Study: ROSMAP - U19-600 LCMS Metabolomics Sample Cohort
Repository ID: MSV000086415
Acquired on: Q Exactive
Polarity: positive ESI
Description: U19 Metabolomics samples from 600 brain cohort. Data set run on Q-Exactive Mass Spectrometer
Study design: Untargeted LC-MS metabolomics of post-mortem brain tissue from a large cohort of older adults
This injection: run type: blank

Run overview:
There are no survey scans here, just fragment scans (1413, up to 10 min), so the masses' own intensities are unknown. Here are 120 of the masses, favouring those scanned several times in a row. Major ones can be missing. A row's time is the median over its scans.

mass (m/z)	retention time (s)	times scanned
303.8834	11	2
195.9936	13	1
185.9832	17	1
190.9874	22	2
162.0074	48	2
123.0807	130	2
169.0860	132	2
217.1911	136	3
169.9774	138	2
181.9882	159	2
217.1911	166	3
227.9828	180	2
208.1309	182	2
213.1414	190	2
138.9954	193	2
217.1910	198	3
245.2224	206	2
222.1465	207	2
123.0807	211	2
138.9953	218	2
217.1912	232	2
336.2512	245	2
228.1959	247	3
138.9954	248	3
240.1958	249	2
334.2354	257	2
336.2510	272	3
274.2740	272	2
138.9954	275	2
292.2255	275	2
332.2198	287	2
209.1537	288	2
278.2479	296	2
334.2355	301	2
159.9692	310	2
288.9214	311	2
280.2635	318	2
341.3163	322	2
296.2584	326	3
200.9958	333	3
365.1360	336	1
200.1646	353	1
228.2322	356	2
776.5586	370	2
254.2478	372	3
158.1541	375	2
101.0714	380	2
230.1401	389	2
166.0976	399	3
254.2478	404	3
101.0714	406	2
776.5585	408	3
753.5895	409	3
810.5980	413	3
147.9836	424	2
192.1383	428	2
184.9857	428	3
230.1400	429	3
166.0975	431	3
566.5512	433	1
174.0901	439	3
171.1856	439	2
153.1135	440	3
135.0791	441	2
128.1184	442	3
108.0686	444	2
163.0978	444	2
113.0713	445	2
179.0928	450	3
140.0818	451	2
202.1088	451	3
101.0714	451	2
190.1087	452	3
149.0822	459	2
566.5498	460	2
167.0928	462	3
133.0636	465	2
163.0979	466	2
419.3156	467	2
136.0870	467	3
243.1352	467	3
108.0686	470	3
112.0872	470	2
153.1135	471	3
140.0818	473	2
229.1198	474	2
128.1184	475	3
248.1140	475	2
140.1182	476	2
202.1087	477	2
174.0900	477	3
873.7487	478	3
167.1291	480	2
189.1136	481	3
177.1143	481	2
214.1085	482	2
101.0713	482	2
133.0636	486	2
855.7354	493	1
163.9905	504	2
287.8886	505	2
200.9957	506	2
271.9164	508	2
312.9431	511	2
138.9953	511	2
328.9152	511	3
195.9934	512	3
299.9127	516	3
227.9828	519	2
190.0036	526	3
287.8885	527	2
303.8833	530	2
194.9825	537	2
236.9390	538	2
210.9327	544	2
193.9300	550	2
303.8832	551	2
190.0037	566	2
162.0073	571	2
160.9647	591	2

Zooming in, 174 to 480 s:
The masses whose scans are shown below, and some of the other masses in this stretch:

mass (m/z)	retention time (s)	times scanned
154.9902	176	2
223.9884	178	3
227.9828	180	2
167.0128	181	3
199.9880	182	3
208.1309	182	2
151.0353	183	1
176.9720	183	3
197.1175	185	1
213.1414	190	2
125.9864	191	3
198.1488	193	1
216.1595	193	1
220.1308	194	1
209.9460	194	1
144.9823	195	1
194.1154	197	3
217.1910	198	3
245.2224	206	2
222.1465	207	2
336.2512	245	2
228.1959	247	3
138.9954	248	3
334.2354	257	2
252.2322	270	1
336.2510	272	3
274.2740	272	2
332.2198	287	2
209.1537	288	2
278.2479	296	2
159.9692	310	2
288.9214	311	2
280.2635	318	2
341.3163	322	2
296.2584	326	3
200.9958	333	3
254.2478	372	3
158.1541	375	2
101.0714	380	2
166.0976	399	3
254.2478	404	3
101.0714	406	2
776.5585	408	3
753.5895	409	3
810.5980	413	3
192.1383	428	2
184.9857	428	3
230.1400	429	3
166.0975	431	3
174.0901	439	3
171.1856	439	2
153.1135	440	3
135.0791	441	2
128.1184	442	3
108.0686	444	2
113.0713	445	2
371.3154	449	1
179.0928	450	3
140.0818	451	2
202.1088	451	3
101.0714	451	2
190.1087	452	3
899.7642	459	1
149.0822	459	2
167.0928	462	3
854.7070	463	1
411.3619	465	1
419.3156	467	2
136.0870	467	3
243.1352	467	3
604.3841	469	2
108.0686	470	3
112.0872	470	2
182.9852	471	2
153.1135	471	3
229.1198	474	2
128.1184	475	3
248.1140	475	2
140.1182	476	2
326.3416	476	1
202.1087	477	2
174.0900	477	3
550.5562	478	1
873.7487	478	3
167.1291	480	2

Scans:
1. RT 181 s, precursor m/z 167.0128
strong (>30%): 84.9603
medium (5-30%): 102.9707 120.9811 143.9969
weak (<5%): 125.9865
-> Reads as inorganic or metal-containing ion. (p = 0.80)

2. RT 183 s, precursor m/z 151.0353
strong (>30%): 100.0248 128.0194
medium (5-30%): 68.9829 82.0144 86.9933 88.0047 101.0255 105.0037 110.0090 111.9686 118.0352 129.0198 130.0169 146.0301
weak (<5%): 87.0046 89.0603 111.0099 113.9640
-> Probably not a sample metabolite as such: magnesium adduct ion, MgC5H7N2O2+. (p = 0.79)

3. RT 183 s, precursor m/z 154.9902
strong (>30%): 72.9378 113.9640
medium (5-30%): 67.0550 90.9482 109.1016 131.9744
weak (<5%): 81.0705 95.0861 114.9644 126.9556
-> Reads as inorganic or metal-containing ion. (p = 0.80)

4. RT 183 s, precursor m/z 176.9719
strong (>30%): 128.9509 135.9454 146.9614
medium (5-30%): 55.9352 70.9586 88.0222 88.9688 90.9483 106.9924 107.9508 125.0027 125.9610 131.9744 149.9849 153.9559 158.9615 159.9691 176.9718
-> Reads as inorganic or metal-containing ion. (p = 0.80)

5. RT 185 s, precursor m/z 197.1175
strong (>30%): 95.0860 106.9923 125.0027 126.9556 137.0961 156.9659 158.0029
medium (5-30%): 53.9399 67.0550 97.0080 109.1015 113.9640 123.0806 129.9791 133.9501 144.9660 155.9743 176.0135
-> Tentative composition C11H17O3+. This scan alone may not settle the call. Some main peaks are unassigned, so the spectrum may be mixed.

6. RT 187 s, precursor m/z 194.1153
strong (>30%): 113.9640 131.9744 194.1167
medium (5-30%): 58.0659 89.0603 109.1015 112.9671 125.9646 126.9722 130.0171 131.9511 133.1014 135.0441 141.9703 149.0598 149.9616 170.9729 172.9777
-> Reads as inorganic or metal-containing ion. This scan alone may not settle the call. (p = 0.78)

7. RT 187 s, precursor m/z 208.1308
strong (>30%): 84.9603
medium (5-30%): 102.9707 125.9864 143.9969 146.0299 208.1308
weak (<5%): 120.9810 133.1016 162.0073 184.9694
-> The ion is C10H19NNaO2+. Another ion of the same compound would help confirm this. Some main peaks are unassigned, so the spectrum may be mixed.

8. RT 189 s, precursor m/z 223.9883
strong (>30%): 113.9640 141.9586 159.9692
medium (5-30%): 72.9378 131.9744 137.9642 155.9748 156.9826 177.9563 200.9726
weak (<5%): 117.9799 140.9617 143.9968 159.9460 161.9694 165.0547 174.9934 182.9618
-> Reads as inorganic or metal-containing ion. (p = 0.80)

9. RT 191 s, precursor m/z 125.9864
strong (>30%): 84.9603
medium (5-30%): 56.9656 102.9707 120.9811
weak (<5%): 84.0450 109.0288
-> Probably not a sample metabolite as such: calcium adduct ion, CaC3H4NO2+. (p = 0.65)

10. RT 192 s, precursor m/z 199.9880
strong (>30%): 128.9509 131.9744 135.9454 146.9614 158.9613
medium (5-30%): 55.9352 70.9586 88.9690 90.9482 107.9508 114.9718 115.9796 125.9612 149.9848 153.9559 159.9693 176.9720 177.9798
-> Reads as inorganic or metal-containing ion. (p = 0.80)

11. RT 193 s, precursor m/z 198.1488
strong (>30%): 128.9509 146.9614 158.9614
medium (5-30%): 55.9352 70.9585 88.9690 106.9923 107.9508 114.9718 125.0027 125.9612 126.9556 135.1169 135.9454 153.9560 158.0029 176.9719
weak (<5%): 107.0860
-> Tentative composition C11H20NO2+. This scan alone may not settle the call. Some main peaks are unassigned, so the spectrum may be mixed.

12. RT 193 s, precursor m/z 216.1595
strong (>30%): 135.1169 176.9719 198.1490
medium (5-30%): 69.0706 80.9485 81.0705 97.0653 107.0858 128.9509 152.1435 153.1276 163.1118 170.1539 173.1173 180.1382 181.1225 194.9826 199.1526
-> Ion C11H22NO3+, likely [M+H]+ of C11H21NO3; structure open. (p = 0.87).
Peaks: m/z 198.1490 C11H20NO2+ (loss of H2O); m/z 181.1225 C11H17O2+ (loss of H2O + NH3); m/z 180.1382 C11H18NO+ (loss of 2 H2O); m/z 173.1173 C9H17O3+ (loss of C2H5N); m/z 170.1539 C10H20NO+ (loss of CH2O2); m/z 163.1118 C11H15O+ (loss of 2 H2O + NH3); m/z 153.1276 C10H17O+ (loss of CH5NO2); m/z 152.1435 C10H18N+ (loss of CH2O2 + H2O); m/z 135.1169 C10H15+; m/z 107.0858 C8H11+; m/z 97.0653 C6H9O+ (loss of C5H13NO2); m/z 81.0705 C6H9+ (loss of C5H13NO3); m/z 69.0706 C5H9+ (loss of C6H13NO3)
Chance of each structure for C11H21NO3 [M+H]+: 11-amino-11-oxoundecanoic acid, NC(=O)CCCCCCCCCC(=O)O (in silico): 0.17; none of these: 0.83

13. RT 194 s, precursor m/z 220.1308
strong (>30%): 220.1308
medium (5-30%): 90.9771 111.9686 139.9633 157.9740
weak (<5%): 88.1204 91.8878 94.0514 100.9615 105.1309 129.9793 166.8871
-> Reads as inorganic or metal-containing ion. (p = 0.80)

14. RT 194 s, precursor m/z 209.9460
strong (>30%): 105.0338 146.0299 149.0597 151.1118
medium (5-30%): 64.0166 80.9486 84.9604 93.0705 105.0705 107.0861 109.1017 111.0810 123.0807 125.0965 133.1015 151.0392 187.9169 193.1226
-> No confident match or formula.

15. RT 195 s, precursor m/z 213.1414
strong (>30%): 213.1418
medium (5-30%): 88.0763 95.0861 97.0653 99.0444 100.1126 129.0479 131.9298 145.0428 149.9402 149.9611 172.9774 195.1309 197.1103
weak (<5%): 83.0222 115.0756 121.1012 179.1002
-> Mass differences fit H2O to 195.1309.

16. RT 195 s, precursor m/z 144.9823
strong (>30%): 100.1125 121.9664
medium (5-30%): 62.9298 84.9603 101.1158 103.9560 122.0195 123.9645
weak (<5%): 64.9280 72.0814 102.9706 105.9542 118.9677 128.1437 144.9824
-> Reads as inorganic or metal-containing ion. (p = 0.80)

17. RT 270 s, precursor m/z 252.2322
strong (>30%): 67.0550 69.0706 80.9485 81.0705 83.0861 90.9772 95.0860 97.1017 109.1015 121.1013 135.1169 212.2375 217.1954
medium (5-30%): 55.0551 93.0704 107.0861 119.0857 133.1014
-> Ion C16H30NO+, likely [M+H]+ of C16H29NO; structure open. (p = 0.72).
Peaks: m/z 217.1954 C16H25+ (loss of H2O + NH3); m/z 135.1169 C10H15+ (loss of C6H15NO); m/z 133.1014 C10H13+; m/z 121.1013 C9H13+ (loss of C7H17NO); m/z 119.0857 C9H11+; m/z 109.1015 C8H13+ (loss of C8H17NO); m/z 107.0861 C8H11+ (loss of C8H19NO); m/z 97.1017 C7H13+ (loss of C9H17NO); m/z 95.0860 C7H11+ (loss of C9H19NO); m/z 93.0704 C7H9+ (loss of C9H21NO); m/z 83.0861 C6H11+ (loss of C10H19NO); m/z 81.0705 C6H9+ (loss of C10H21NO); m/z 69.0706 C5H9+ (loss of C11H21NO); m/z 67.0550 C5H7+ (loss of C11H23NO); m/z 55.0551 C4H7+ (loss of C12H23NO)

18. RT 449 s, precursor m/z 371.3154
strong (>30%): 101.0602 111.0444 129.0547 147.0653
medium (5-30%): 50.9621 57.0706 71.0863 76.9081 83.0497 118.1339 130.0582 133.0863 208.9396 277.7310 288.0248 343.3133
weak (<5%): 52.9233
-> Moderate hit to Di(2-ethylhexyl) adipate, CCCCC(CC)COC(=O)CCCCC(=O)OCC(CC)CCCC; C22H42O4 as [M+H]+. The formula is firmer than the structure.
Peaks: m/z 147.0653 C6H11O4+; m/z 129.0547 C6H9O3+; m/z 111.0444 C6H7O2+; m/z 101.0602 C5H9O2+; m/z 83.0497 C5H7O+; m/z 71.0863 C5H11+; m/z 57.0706 C4H9+

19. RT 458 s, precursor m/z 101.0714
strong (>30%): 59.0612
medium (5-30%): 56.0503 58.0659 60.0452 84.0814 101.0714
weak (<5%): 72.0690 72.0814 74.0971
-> Ion C4H9N2O+, likely [M+H]+ of C4H8N2O; structure open. (p = 0.81).
Peaks: m/z 101.0714 C4H9N2O+ precursor; m/z 60.0452 C2H6NO+ (loss of C2H3N); m/z 59.0612 C2H7N2+ (loss of C2H2O); m/z 58.0659 C3H8N+ (loss of HNCO); m/z 56.0503 C3H6N+ (loss of CH3NO)

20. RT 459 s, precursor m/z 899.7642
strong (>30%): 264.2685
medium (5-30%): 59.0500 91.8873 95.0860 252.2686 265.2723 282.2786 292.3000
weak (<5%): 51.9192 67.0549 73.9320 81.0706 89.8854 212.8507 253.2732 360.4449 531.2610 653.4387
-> No confident match or formula.

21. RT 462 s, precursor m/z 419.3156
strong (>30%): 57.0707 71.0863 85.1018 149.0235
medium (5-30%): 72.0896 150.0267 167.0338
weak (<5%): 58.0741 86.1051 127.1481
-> The ion is best explained as C26H43O4+.
Peaks: m/z 167.0338 C8H7O4+; m/z 149.0235 C8H5O3+; m/z 85.1018 C6H13+; m/z 71.0863 C5H11+; m/z 57.0707 C4H9+

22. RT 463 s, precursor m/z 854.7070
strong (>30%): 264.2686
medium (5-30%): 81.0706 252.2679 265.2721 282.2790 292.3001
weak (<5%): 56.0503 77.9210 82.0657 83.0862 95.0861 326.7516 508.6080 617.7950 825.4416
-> Tentative composition C50H96NO9+. (p = 0.66).
Peaks: m/z 292.3001 C20H38N+; m/z 282.2790 C18H36NO+; m/z 264.2686 C18H34N+; m/z 95.0861 C7H11+; m/z 82.0657 C5H8N+; m/z 81.0706 C6H9+

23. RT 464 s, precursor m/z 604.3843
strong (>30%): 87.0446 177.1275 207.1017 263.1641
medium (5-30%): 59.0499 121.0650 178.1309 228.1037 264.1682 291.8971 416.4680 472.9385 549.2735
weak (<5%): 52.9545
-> Likely Cc1cc(CCC(=O)OCCOCCOCCOC(=O)CCc2cc(C)c(O)c(C(C)(C)C)c2)cc(C(C)(C)C)c1O (C34H50O8, [M+NH4]+). (p = 0.84).
Peaks: m/z 263.1641 C16H23O3+ (*CCOC(=O)CCc1cc(C)c(O)c(C(C)(C)C)c1); m/z 207.1017 C12H15O3+; m/z 177.1275 C12H17O+ (*Cc1cc(C)c(O)c(C(C)(C)C)c1); m/z 121.0650 C8H9O+; m/z 87.0446 C4H7O2+; m/z 59.0499 C3H7O+
Chance of each structure for C34H50O8 [M+NH4]+: Cc1cc(CCC(=O)OCCOCCOCCOC(=O)CCc2cc(C)c(O)c(C(C)(C)C)c2)cc(C(C)(C)C)c1O: 0.84; none of these: 0.16

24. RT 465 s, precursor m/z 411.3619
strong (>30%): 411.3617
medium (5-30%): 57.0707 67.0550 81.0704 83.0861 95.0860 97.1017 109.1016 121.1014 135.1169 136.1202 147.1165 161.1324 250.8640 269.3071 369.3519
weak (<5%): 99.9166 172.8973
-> The ion is C29H47O+. (p = 0.93).
Peaks: m/z 411.3617 C29H47O+ precursor; m/z 369.3519 C27H45+ (loss of C2H2O); m/z 161.1324 C12H17+; m/z 147.1165 C11H15+; m/z 135.1169 C10H15+; m/z 121.1014 C9H13+; m/z 109.1016 C8H13+; m/z 97.1017 C7H13+; m/z 95.0860 C7H11+; m/z 83.0861 C6H11+; m/z 81.0704 C6H9+; m/z 67.0550 C5H7+; m/z 57.0707 C4H9+
Chance of each structure for C29H46O [M+H]+: 4alpha-methyl-5alpha-ergosta-8,14,24(28)-trien-3beta-ol, C=C(CCC(C)C1CC=C2C3=C(CCC21C)C1(C)CCC(O)C(C)C1CC3)C(C)C: 0.17; CC(C=CC1CCCCC1)C1CCC2C3CC=C4CC(O)CCC4(C)C3CCC12C: 0.09; CC(CC1=CCCCCC1)C1CCC2C3CC=C4CC(O)CCC4(C)C3CCC12C: 0.07; Calysterol, CC(C)C1=C(CC(C)C2CCC3C4CC=C5CC(O)CCC5(C)C4CCC23C)C1C: 0.06; CC1=C(C(C)C)C1CC(C)C1CCC2C3CC=C4CC(O)CCC4(C)C3CCC12C: 0.05; none of these: 0.56

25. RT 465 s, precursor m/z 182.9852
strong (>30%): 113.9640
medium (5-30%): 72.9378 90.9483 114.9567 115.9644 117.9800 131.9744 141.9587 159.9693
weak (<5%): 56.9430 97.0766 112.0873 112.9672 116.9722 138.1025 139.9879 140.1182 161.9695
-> Reads as inorganic or metal-containing ion. (p = 0.80)

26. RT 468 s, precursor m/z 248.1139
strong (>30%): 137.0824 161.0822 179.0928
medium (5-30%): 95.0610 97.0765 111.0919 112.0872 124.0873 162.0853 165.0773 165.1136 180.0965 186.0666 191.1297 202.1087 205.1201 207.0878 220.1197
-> Mass differences fit CO to 220.1197.

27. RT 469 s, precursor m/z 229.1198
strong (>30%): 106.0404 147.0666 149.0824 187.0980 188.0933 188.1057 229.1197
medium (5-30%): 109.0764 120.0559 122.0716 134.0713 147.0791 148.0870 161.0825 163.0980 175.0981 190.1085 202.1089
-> Tentative composition C11H13N6+. (p = 0.57).
Peaks: m/z 229.1197 C11H13N6+ precursor; m/z 202.1089 C10H12N5+ (loss of HCN); m/z 188.1057 C10H12N4+•; m/z 188.0933 C9H10N5+ (loss of C2H3N); m/z 187.0980 C10H11N4+ (loss of CH2N2); m/z 175.0981 C9H11N4+ (loss of C2H2N2); m/z 163.0980 C8H11N4+ (loss of C3H2N2); m/z 161.0825 C8H9N4+ (loss of C3H4N2); m/z 149.0824 C7H9N4+ (loss of C4H4N2); m/z 148.0870 C8H10N3+ (loss of C3H3N3); m/z 147.0791 C8H9N3+•; m/z 147.0666 C7H7N4+ (loss of C4H6N2); m/z 134.0713 C7H8N3+ (loss of C4H5N3); m/z 122.0716 C6H8N3+ (loss of C5H5N3); m/z 120.0559 C6H6N3+ (loss of C5H7N3); m/z 109.0764 C6H9N2+ (loss of C5H4N4); m/z 106.0404 C5H4N3+ (loss of C6H9N3)

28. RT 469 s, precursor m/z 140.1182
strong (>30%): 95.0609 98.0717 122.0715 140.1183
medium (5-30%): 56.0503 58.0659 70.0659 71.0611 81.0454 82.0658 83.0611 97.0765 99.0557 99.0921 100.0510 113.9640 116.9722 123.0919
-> Ion C7H14N3+, likely [M+H]+ of C7H13N3; structure open. (p = 0.87).
Peaks: m/z 140.1183 C7H14N3+ precursor; m/z 123.0919 C7H11N2+ (loss of NH3); m/z 99.0921 C5H11N2+ (loss of C2H3N); m/z 98.0717 C4H8N3+ (loss of C3H6); m/z 97.0765 C5H9N2+ (loss of C2H5N); m/z 95.0609 C5H7N2+ (loss of C2H7N); m/z 83.0611 C4H7N2+ (loss of C3H7N); m/z 82.0658 C5H8N+ (loss of C2H6N2); m/z 81.0454 C4H5N2+ (loss of C3H9N); m/z 71.0611 C3H7N2+ (loss of C4H7N); m/z 70.0659 C4H8N+ (loss of C3H6N2); m/z 58.0659 C3H8N+ (loss of C4H6N2); m/z 56.0503 C3H6N+ (loss of C4H8N2)

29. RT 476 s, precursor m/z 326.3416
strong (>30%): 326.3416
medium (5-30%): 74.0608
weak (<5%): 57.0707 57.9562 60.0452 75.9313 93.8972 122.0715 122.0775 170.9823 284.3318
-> The ion is C21H44NO+. (p = 0.91).
Peaks: m/z 326.3416 C21H44NO+ precursor; m/z 284.3318 C19H42N+ (loss of C2H2O); m/z 74.0608 C3H8NO+; m/z 60.0452 C2H6NO+; m/z 57.0707 C4H9+
Chance of each structure for C21H43NO [M+H]+: N-nonadecylacetamide, CCCCCCCCCCCCCCCCCCCNC(C)=O: 0.14; none of these: 0.86

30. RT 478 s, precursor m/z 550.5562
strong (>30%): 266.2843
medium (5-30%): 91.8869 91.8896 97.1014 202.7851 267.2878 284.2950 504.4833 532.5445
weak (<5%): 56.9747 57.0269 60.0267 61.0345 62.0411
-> The ion is C36H72NO2+. (p = 0.97).
Peaks: m/z 532.5445 C36H70NO+ (loss of H2O); m/z 284.2950 C18H38NO+; m/z 266.2843 C18H36N+; m/z 97.1014 C7H13+
Chance of each structure for C36H71NO2 [M+H]+: N-[(E,2S,3R)-3-hydroxyoctadec-4-en-2-yl]octadecanamide, CCCCCCCCCCCCCC=CC(O)C(C)NC(=O)CCCCCCCCCCCCCCCCC: 0.13; none of these: 0.87

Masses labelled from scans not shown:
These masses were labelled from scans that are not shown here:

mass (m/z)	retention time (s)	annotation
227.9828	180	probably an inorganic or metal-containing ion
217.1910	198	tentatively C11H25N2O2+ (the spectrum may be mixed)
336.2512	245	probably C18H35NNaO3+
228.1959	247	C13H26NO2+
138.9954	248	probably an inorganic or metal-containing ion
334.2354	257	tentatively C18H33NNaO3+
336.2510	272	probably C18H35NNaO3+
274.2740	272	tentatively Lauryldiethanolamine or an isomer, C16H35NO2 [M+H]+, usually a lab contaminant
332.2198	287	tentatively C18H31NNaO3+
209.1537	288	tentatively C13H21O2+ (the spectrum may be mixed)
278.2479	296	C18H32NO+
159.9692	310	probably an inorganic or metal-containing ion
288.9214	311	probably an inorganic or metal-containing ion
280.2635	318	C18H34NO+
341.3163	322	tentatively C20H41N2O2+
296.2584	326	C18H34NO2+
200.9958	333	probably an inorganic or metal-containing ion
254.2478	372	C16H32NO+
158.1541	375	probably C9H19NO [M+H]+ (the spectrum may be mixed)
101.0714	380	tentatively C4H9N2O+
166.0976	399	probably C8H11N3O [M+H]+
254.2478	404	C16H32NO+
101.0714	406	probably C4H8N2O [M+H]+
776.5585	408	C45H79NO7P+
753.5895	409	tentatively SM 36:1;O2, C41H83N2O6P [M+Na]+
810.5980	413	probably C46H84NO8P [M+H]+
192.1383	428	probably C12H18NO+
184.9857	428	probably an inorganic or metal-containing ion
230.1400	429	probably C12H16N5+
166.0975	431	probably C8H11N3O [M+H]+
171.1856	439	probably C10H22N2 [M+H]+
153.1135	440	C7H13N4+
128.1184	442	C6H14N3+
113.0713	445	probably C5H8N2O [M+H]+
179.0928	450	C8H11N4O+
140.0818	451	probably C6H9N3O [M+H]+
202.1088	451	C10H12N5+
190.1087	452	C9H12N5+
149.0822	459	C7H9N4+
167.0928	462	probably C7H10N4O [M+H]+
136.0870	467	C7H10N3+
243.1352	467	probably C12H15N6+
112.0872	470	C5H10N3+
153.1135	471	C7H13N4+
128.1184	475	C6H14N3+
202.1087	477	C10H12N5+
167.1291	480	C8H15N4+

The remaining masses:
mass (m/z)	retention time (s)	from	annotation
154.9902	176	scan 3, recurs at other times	probably an inorganic or metal-containing ion (perhaps background, or a peak's tail)
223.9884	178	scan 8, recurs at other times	probably an inorganic or metal-containing ion (perhaps background, or a peak's tail)
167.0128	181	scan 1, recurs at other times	probably an inorganic or metal-containing ion (perhaps background, or a peak's tail)
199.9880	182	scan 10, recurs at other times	probably an inorganic or metal-containing ion (perhaps background, or a peak's tail)
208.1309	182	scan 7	probably C10H19NNaO2+ (the spectrum may be mixed)
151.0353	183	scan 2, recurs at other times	probably a magnesium adduct ion (perhaps background, or a peak's tail)
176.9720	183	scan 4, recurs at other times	probably an inorganic or metal-containing ion (perhaps background, or a peak's tail)
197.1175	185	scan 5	tentatively C11H17O3+ (the spectrum may be mixed)
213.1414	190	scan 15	unknown
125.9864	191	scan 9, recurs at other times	probably a calcium adduct ion (perhaps background, or a peak's tail)
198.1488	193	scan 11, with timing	probably [M+H-H2O]+ of the molecule that gives 216.1595 (C11H21NO3)
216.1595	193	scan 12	probably C11H21NO3 [M+H]+
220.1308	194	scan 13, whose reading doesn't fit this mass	unknown
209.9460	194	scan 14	unknown
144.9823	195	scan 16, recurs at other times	probably an inorganic or metal-containing ion (perhaps background, or a peak's tail)
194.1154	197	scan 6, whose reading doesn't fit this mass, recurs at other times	unknown (perhaps background, or a peak's tail)
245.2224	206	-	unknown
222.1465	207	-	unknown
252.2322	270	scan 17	probably C16H29NO [M+H]+
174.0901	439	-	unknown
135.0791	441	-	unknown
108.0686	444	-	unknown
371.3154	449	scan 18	tentatively Di(2-ethylhexyl) adipate or an isomer, C22H42O4 [M+H]+, usually a lab contaminant
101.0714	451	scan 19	probably C4H8N2O [M+H]+
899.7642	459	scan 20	unknown
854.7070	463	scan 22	tentatively C50H96NO9+
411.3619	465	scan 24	C29H47O+
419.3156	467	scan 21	C26H43O4+
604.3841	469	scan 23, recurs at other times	likely Cc1cc(CCC(=O)OCCOCCOCCOC(=O)CCc2cc(C)c(O)c(C(C)(C)C)c2)cc(C(C)(C)C)c1O, C34H50O8 [M+NH4]+, usually a lab contaminant (perhaps background, or a peak's tail)
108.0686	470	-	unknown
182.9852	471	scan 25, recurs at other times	probably an inorganic or metal-containing ion (perhaps background, or a peak's tail)
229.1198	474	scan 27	tentatively C11H13N6+
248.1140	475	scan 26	unknown
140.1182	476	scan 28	probably C7H13N3 [M+H]+
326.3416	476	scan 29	C21H44NO+
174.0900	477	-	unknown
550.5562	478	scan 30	C36H72NO2+
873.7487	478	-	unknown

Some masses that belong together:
- At 193 s, 2 masses probably come from one molecule, C11H21NO3: 216.1595 [M+H]+ and 198.1488 [M+H-H2O]+.